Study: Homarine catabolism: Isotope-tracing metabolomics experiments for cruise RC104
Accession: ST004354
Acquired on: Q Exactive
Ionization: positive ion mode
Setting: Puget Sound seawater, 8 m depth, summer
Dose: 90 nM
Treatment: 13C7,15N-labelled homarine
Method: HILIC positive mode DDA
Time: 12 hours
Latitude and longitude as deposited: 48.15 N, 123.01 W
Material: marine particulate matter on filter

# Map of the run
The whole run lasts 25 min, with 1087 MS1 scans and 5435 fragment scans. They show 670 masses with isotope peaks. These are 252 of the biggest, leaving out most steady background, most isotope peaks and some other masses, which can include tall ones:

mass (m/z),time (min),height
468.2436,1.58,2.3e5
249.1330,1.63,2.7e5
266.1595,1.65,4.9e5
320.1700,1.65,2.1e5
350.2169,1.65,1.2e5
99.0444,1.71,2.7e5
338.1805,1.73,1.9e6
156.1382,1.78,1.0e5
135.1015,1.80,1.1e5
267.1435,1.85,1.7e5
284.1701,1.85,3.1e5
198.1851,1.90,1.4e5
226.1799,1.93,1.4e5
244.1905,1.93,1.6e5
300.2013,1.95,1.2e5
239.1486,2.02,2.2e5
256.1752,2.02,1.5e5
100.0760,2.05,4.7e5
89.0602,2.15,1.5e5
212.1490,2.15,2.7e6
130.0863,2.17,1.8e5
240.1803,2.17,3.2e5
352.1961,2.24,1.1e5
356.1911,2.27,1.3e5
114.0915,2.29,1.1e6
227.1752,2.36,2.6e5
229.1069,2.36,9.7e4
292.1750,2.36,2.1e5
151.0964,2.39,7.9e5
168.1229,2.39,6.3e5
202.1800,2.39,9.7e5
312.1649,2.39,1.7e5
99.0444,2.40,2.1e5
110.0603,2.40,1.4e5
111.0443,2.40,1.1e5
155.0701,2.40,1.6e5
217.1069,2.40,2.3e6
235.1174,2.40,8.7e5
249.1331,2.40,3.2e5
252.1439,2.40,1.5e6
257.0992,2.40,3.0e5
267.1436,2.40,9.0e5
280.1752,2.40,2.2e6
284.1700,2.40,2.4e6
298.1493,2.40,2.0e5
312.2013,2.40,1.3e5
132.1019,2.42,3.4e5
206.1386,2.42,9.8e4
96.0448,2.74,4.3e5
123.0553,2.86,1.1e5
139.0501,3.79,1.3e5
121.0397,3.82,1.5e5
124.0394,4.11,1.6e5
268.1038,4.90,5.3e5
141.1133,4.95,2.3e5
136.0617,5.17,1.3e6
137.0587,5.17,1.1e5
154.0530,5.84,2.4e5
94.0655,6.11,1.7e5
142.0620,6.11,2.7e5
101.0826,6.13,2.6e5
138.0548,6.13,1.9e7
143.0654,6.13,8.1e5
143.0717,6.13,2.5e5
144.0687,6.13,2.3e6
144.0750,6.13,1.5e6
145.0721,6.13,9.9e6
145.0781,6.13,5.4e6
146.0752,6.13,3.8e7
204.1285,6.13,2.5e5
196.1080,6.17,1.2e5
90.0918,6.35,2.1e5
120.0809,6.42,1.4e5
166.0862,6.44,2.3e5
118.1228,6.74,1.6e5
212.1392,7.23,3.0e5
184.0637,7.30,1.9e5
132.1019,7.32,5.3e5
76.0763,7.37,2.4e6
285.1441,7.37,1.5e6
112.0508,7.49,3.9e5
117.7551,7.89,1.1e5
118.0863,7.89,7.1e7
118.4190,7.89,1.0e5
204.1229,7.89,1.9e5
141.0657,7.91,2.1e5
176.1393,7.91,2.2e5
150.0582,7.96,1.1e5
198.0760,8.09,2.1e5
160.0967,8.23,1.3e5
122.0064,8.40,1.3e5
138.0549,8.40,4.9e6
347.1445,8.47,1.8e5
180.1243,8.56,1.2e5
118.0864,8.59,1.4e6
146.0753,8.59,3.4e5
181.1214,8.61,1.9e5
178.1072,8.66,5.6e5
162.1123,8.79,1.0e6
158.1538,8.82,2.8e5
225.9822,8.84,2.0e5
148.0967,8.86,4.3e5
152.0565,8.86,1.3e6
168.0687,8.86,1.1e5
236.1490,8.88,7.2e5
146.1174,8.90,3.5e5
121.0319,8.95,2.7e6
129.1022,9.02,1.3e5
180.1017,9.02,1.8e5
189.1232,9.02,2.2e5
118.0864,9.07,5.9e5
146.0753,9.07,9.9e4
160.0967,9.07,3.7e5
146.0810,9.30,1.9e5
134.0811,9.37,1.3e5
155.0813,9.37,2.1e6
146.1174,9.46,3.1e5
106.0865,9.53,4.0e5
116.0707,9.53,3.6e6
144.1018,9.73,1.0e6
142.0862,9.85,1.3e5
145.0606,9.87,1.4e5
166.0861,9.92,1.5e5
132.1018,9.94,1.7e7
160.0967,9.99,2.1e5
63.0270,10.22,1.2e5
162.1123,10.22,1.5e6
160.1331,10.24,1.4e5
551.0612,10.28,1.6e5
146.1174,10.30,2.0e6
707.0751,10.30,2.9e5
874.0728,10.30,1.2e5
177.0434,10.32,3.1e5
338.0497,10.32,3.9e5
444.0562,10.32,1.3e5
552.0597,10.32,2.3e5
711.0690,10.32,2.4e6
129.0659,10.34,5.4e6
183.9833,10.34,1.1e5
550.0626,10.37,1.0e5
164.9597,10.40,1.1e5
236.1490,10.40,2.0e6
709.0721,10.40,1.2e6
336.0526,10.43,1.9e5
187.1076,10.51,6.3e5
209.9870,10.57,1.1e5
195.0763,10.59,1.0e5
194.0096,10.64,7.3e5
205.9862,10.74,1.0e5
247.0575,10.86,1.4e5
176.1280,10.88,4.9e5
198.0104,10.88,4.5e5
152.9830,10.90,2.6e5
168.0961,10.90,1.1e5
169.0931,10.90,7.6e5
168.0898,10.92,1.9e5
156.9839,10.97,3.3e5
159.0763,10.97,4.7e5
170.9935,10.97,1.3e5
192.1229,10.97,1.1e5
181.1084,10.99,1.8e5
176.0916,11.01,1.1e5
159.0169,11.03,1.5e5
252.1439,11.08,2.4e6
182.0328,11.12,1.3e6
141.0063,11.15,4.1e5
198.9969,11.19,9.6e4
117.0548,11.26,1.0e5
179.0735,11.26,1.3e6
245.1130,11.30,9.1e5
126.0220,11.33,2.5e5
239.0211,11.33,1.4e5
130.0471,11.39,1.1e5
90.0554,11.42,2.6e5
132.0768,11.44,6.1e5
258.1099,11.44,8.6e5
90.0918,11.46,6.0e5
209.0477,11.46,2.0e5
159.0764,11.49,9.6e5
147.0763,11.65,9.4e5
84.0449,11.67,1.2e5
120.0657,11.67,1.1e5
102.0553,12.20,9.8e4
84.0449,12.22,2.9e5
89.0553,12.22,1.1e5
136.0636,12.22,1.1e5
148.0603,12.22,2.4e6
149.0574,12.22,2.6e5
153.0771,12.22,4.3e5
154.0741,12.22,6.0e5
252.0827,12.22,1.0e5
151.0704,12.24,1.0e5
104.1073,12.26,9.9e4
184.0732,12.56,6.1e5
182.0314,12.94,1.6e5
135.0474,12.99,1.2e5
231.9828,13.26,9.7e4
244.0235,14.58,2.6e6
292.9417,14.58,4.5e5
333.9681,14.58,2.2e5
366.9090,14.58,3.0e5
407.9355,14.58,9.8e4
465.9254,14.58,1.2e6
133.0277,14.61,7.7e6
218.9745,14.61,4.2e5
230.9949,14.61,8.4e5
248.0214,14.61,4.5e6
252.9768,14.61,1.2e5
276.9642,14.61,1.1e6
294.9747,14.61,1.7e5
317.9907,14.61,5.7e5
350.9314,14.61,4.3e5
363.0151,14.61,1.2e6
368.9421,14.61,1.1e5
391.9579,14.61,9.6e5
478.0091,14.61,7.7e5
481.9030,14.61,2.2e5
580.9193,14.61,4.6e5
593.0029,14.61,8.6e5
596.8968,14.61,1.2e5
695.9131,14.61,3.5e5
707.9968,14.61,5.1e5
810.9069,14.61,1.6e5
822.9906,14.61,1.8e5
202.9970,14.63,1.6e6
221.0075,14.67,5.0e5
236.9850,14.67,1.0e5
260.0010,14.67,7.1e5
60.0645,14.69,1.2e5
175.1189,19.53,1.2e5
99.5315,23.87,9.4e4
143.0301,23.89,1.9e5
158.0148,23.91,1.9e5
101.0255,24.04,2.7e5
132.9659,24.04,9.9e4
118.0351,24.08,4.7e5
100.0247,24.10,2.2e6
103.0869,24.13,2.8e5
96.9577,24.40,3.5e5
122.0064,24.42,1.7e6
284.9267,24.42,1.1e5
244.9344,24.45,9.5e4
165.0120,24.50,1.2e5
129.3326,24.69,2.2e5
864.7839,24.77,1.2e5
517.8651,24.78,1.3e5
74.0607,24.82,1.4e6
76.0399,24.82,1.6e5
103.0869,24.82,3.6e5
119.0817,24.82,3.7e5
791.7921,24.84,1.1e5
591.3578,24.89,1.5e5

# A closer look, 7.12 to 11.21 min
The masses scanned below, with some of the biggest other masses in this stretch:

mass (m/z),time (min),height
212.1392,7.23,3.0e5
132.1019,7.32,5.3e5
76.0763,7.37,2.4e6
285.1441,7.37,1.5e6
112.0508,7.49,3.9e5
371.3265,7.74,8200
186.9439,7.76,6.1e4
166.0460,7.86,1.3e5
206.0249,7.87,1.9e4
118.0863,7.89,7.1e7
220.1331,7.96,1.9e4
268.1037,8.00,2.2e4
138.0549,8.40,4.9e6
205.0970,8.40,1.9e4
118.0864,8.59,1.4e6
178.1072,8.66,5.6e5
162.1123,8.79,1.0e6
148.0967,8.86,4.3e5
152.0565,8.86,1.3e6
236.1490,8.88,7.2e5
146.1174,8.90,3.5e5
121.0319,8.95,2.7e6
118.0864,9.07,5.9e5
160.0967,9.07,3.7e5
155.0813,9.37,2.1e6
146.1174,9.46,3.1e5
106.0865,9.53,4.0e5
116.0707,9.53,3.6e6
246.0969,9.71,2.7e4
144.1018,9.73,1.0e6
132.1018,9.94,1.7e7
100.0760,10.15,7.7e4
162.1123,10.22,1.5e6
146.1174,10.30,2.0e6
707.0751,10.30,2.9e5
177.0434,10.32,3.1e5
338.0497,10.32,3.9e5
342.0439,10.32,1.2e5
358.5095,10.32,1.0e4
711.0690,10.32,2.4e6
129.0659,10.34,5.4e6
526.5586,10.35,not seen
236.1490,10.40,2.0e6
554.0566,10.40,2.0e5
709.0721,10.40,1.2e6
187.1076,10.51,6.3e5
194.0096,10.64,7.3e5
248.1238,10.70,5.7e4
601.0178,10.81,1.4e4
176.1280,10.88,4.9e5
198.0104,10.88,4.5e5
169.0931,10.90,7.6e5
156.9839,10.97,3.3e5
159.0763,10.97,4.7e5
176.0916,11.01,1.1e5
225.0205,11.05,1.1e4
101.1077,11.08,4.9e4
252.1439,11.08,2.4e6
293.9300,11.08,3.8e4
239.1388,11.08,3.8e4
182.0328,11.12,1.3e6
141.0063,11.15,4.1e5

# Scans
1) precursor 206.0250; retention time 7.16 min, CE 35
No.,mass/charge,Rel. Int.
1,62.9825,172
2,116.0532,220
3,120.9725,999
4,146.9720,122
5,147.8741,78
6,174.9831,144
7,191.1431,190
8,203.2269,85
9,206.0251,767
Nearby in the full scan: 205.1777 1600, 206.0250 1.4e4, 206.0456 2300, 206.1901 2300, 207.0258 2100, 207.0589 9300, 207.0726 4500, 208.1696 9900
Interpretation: Likely inorganic or metal-containing ion. (p = 0.80)

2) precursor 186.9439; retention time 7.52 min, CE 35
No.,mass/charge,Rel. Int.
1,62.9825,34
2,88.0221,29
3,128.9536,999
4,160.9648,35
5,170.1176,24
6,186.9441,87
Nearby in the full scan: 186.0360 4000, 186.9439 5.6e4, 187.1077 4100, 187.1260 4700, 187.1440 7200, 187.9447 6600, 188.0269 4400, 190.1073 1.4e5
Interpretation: Likely inorganic or metal-containing ion. (p = 0.80)

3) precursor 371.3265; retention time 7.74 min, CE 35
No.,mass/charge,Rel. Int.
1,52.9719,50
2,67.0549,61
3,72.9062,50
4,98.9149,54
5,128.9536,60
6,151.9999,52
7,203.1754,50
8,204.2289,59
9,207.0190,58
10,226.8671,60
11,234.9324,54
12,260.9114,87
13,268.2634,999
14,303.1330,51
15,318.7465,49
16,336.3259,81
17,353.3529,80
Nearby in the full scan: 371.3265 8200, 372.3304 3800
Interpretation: Formula candidates: C21H43N2O3+ 0.25. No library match.

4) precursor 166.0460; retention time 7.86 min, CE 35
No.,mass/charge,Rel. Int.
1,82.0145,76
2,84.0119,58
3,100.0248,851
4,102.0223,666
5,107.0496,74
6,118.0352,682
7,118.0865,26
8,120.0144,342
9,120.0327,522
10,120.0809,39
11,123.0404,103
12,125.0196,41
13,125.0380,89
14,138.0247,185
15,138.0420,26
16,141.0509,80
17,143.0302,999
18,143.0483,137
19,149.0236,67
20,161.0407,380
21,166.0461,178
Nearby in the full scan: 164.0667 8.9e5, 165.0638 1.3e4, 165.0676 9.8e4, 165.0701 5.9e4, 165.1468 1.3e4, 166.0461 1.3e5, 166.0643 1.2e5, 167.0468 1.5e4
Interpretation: Likely magnesium adduct ion: MgC5H8N3O2+. (p = 0.85) The spectrum may be mixed.

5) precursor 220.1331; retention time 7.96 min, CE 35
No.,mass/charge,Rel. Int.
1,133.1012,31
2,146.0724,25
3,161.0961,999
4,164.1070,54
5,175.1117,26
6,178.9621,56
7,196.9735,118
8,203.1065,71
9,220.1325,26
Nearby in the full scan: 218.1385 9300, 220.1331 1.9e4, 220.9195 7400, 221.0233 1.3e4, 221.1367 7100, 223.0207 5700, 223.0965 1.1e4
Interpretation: Fragments with one fitting formula: 164.1070 C10H14NO+, 161.0961 C11H13O+. No formula scored well. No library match.

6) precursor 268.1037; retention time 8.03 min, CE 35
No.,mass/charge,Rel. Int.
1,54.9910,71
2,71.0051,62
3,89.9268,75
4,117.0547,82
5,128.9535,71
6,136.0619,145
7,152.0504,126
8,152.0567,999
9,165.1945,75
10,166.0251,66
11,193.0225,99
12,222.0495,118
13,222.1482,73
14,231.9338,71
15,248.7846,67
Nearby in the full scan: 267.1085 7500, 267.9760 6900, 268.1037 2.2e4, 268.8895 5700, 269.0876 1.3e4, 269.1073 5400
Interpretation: Ion formula C10H14N5O4+; adduct and structure open. (p = 0.93).
Annotated peaks: 166.0251 = C6H4N3O3+; 152.0567 = C5H6N5O+; 136.0619 = C5H6N5+; 117.0547 = C5H9O3+
Possible structures for C10H13N5O4 [M+H]+ (probability): 2'-Deoxyguanosine, N=c1nc(O)c2ncn(C3CC(O)C(CO)O3)c2[nH]1, p=0.19; Nc1nc(=O)c2ncn(C3OC(CO)CC3O)c2[nH]1, p=0.09; Oxetanocin G, N=c1nc(O)c2ncn(C3OC(CO)C3CO)c2[nH]1, p=0.07; other, p=0.65

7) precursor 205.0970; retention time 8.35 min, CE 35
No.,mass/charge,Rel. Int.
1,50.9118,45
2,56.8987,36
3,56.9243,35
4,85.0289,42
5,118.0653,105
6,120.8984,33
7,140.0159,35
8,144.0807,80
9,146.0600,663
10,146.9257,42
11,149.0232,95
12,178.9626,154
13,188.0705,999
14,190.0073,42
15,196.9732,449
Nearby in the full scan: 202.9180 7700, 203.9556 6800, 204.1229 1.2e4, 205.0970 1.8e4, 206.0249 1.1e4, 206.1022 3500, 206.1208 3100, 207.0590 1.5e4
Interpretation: Ion C11H13N2O2+, likely [M+H]+ of C11H12N2O2; structure open. (p = 0.99).
Annotated peaks: 188.0705 = C11H10NO2+ loss of NH3; 146.0600 = C9H8NO+ loss of C2H5NO; 144.0807 = C10H10N+ loss of CH3NO2; 118.0653 = C8H8N+ loss of C3H5NO2; 85.0289 = C4H5O2+

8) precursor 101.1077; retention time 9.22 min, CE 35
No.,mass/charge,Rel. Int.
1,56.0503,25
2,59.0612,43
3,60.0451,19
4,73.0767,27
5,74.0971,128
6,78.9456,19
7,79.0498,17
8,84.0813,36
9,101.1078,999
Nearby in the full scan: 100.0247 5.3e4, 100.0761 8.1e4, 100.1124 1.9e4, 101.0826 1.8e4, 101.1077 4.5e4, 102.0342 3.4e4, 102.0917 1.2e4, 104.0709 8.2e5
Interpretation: Neutral losses: HCN to 74.0971, C3H6 to 59.0612. Fragments with one fitting formula: 84.0813 C5H10N+, 74.0971 C4H12N+, 73.0767 C3H9N2+. Possible markers: 84.0813 (lysine or pipecolate immonium). No formula scored well. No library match. The spectrum may be mixed.

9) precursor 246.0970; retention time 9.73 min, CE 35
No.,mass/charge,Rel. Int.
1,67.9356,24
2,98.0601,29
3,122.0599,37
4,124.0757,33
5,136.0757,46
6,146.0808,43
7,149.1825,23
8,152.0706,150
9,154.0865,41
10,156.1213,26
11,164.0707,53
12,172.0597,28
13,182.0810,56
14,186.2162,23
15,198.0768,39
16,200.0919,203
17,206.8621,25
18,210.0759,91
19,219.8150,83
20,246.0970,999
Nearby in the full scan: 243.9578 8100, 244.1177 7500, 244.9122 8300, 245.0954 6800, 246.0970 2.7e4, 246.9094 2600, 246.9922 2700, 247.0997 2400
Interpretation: Ion C10H16NO6+, likely [M+H]+ of C10H15NO6; structure open. (p = 0.91).
Annotated peaks: 246.0970 = C10H16NO6+ (precursor); 210.0759 = C10H12NO4+ loss of 2 H2O; 200.0919 = C9H14NO4+ loss of CH2O2; 198.0768 = C9H12NO4+ loss of CH4O2; 182.0810 = C9H12NO3+ loss of CH2O2 + H2O; 164.0707 = C9H10NO2+; 154.0865 = C8H12NO2+ loss of C2H4O4; 152.0706 = C8H10NO2+ loss of C2H6O4; 146.0808 = C6H12NO3+; 136.0757 = C8H10NO+; 124.0757 = C7H10NO+; 122.0599 = C7H8NO+; 98.0601 = C5H8NO+
Possible structures for C10H15NO6 [M+H]+ (probability): Mycosporine glycine, COC1=C(NCC(=O)O)CC(O)(CO)CC1=O, p=0.29; other, p=0.71

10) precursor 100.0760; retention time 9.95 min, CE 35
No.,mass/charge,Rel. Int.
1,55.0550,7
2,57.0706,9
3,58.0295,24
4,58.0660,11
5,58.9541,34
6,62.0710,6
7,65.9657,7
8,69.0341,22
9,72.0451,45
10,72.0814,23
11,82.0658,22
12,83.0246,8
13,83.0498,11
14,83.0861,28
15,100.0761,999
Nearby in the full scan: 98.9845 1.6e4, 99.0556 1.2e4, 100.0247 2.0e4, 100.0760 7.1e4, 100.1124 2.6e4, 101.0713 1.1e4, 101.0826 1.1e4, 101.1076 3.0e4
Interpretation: Ion formula C5H10NO+; adduct and structure open. (p = 0.94).
Annotated peaks: 100.0761 = C5H10NO+ (precursor); 83.0498 = C5H7O+ loss of NH3; 82.0658 = C5H8N+ loss of H2O; 72.0814 = C4H10N+ loss of CO; 72.0451 = C3H6NO+ loss of C2H4; 69.0341 = C4H5O+ loss of CH5N; 58.0660 = C3H8N+ loss of C2H2O; 58.0295 = C2H4NO+ loss of C3H6; 57.0706 = C4H9+ loss of HNCO; 55.0550 = C4H7+ loss of CH3NO

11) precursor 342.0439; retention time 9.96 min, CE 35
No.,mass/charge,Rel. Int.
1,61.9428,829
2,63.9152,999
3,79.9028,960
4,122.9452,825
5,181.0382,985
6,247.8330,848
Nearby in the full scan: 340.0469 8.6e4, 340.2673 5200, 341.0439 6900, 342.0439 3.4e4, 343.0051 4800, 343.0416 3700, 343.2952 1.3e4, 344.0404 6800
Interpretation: Likely inorganic or metal-containing ion. (p = 0.65)

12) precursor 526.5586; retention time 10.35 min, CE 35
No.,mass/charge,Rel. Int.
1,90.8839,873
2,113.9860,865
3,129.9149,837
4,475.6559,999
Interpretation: Likely inorganic or metal-containing ion. (p = 0.65)

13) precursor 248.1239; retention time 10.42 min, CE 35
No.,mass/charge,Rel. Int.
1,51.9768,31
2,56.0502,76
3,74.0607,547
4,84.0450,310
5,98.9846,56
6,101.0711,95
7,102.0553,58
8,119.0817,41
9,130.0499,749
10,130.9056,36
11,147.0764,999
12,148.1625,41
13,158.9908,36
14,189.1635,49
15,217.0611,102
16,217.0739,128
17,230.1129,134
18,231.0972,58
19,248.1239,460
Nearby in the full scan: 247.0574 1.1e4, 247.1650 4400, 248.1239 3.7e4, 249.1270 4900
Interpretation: [M+H]+ of C9H17N3O5; a weak lead is H-thr-gln-oh, CC(O)C(N)C(=O)NC(CCC(N)=O)C(=O)O or something close to it. (p = 0.54).
Annotated peaks: 248.1239 = C9H18N3O5+ (precursor); 231.0972 = C9H15N2O5+ loss of NH3; 147.0764 = C5H11N2O3+; 130.0499 = C5H8NO3+; 119.0817 = C4H11N2O2+; 102.0553 = C4H8NO2+; 101.0711 = C4H9N2O+; 84.0450 = C4H6NO+; 74.0607 = C3H8NO+; 56.0502 = C3H6N+

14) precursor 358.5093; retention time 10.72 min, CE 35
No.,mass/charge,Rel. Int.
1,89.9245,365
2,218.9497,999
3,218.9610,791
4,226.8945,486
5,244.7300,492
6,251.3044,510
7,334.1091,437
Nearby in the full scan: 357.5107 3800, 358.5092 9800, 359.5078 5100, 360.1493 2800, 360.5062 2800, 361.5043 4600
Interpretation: Likely inorganic or metal-containing ion. (p = 0.65)

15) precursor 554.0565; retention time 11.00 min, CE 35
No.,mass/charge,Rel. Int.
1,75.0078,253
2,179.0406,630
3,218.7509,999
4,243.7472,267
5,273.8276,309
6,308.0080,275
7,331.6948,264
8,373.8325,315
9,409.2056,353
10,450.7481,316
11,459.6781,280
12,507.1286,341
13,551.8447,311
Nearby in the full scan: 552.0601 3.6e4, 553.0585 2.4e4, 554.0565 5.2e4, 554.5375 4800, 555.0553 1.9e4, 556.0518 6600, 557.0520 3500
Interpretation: Likely inorganic or metal-containing ion. (p = 0.65)

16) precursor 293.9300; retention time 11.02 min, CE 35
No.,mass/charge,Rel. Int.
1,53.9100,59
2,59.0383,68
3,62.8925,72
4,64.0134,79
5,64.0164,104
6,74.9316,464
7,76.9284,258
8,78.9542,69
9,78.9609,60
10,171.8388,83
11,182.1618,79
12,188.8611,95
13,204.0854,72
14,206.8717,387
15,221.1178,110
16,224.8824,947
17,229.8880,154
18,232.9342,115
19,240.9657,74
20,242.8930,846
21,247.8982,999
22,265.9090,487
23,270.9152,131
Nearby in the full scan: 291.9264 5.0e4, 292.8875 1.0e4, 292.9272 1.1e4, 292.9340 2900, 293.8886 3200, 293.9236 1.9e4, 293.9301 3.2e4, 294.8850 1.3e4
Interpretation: Likely inorganic or metal-containing ion. (p = 0.80)

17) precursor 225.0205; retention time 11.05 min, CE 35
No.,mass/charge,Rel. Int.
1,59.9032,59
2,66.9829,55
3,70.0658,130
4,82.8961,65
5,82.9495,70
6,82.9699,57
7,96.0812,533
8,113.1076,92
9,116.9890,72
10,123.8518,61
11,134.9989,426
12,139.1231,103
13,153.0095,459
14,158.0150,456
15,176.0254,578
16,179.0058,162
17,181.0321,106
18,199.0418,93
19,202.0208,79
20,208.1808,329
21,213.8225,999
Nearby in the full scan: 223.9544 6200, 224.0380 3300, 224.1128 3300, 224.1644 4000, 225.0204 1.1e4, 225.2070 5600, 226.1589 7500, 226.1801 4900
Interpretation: Neutral losses: CO2 to 181.0321. No formula scored well. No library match.

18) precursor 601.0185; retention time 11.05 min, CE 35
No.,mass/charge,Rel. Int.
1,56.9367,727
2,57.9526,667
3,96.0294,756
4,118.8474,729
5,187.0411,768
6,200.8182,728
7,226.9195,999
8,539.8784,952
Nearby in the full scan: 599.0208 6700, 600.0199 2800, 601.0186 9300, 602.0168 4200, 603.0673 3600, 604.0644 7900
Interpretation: Likely inorganic or metal-containing ion. (p = 0.65)

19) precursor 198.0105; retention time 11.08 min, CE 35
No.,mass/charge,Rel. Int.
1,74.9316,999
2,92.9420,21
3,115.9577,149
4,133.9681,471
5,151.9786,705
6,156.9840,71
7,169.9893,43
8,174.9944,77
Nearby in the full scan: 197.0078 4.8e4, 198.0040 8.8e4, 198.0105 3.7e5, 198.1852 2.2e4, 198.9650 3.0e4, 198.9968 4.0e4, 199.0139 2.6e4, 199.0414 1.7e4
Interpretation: Likely inorganic or metal-containing ion. (p = 0.80)

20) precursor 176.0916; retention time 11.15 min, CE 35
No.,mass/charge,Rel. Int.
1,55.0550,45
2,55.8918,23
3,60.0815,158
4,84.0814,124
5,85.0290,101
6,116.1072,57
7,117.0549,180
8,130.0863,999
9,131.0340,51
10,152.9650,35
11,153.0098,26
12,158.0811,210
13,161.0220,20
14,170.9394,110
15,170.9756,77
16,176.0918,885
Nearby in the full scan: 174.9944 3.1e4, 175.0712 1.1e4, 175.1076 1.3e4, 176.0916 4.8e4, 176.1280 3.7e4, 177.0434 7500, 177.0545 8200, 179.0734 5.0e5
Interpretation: Ion C7H14NO4+, likely [M+H]+ of C7H13NO4; structure open. (p = 0.87). Class: Carboxylic acids and derivatives.
Annotated peaks: 176.0918 = C7H14NO4+ (precursor); 158.0811 = C7H12NO3+ loss of H2O; 131.0340 = C5H7O4+ loss of C2H7N; 130.0863 = C6H12NO2+ loss of CH2O2; 117.0549 = C5H9O3+ loss of C2H5NO; 85.0290 = C4H5O2+ loss of C3H9NO2; 84.0814 = C5H10N+ loss of C2H4O4; 60.0815 = C3H10N+; 55.0550 = C4H7+

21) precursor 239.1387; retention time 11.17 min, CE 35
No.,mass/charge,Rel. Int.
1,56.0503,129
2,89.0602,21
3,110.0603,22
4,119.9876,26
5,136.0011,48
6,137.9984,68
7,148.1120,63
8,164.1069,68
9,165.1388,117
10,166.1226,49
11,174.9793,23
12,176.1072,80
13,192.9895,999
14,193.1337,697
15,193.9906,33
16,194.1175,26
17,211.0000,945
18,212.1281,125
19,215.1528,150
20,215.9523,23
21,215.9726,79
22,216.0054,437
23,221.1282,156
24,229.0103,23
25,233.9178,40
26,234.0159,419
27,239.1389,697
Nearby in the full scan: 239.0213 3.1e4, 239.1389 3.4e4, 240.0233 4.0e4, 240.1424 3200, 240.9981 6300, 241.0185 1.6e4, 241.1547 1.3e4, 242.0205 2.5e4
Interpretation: Ion formula C12H19N2O3+; adduct and structure open. A better scan would help confirm this. Some main peaks are unassigned, so the spectrum may be mixed.

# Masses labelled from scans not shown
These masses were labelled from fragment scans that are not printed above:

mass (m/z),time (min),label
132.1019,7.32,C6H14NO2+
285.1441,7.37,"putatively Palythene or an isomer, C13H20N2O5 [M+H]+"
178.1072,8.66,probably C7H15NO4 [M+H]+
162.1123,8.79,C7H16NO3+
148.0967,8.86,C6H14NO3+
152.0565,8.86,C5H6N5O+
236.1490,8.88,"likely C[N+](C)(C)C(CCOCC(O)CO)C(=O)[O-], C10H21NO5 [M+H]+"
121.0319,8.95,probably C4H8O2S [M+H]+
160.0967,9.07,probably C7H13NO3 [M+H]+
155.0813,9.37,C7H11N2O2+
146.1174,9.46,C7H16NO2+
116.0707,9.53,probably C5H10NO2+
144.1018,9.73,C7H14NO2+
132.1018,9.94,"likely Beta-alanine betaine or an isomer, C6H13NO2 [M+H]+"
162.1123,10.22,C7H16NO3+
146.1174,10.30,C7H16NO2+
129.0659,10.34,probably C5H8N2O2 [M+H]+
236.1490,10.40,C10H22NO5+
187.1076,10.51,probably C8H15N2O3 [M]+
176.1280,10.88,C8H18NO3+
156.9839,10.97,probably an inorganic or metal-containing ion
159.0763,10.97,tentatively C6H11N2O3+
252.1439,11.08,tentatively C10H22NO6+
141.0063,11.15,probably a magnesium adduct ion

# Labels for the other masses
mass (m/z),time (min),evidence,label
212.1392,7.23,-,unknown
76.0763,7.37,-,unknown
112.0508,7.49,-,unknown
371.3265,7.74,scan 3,unknown
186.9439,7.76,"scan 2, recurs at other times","probably an inorganic or metal-containing ion (perhaps background, or a peak's tail)"
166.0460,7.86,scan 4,probably a magnesium adduct ion
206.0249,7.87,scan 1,probably an inorganic or metal-containing ion
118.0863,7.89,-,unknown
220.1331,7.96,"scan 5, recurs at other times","unknown (perhaps background, or a peak's tail)"
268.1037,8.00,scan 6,C10H14N5O4+
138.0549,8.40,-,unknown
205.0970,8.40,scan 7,probably C11H12N2O2 [M+H]+
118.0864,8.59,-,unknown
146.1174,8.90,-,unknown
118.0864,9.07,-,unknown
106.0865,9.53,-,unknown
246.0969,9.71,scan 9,probably C10H15NO6 [M+H]+
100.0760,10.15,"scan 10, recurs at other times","C5H10NO+ (perhaps background, or a peak's tail)"
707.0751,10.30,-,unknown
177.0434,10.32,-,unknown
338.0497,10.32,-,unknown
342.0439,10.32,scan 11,probably an inorganic or metal-containing ion
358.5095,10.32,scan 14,probably an inorganic or metal-containing ion
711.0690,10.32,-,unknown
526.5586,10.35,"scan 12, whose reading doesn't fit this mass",unknown
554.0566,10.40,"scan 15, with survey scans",probably an isotope peak of 552.0597
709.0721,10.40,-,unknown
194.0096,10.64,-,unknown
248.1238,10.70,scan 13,"tentatively H-thr-gln-oh or an isomer, C9H17N3O5 [M+H]+"
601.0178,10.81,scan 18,probably an inorganic or metal-containing ion
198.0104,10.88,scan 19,probably an inorganic or metal-containing ion
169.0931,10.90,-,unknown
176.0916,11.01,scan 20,probably C7H13NO4 [M+H]+
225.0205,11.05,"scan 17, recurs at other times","unknown (perhaps background, or a peak's tail)"
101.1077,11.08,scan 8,unknown
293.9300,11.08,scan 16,probably an inorganic or metal-containing ion
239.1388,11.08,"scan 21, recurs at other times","probably C12H19N2O3+ (the spectrum may be mixed) (perhaps background, or a peak's tail)"
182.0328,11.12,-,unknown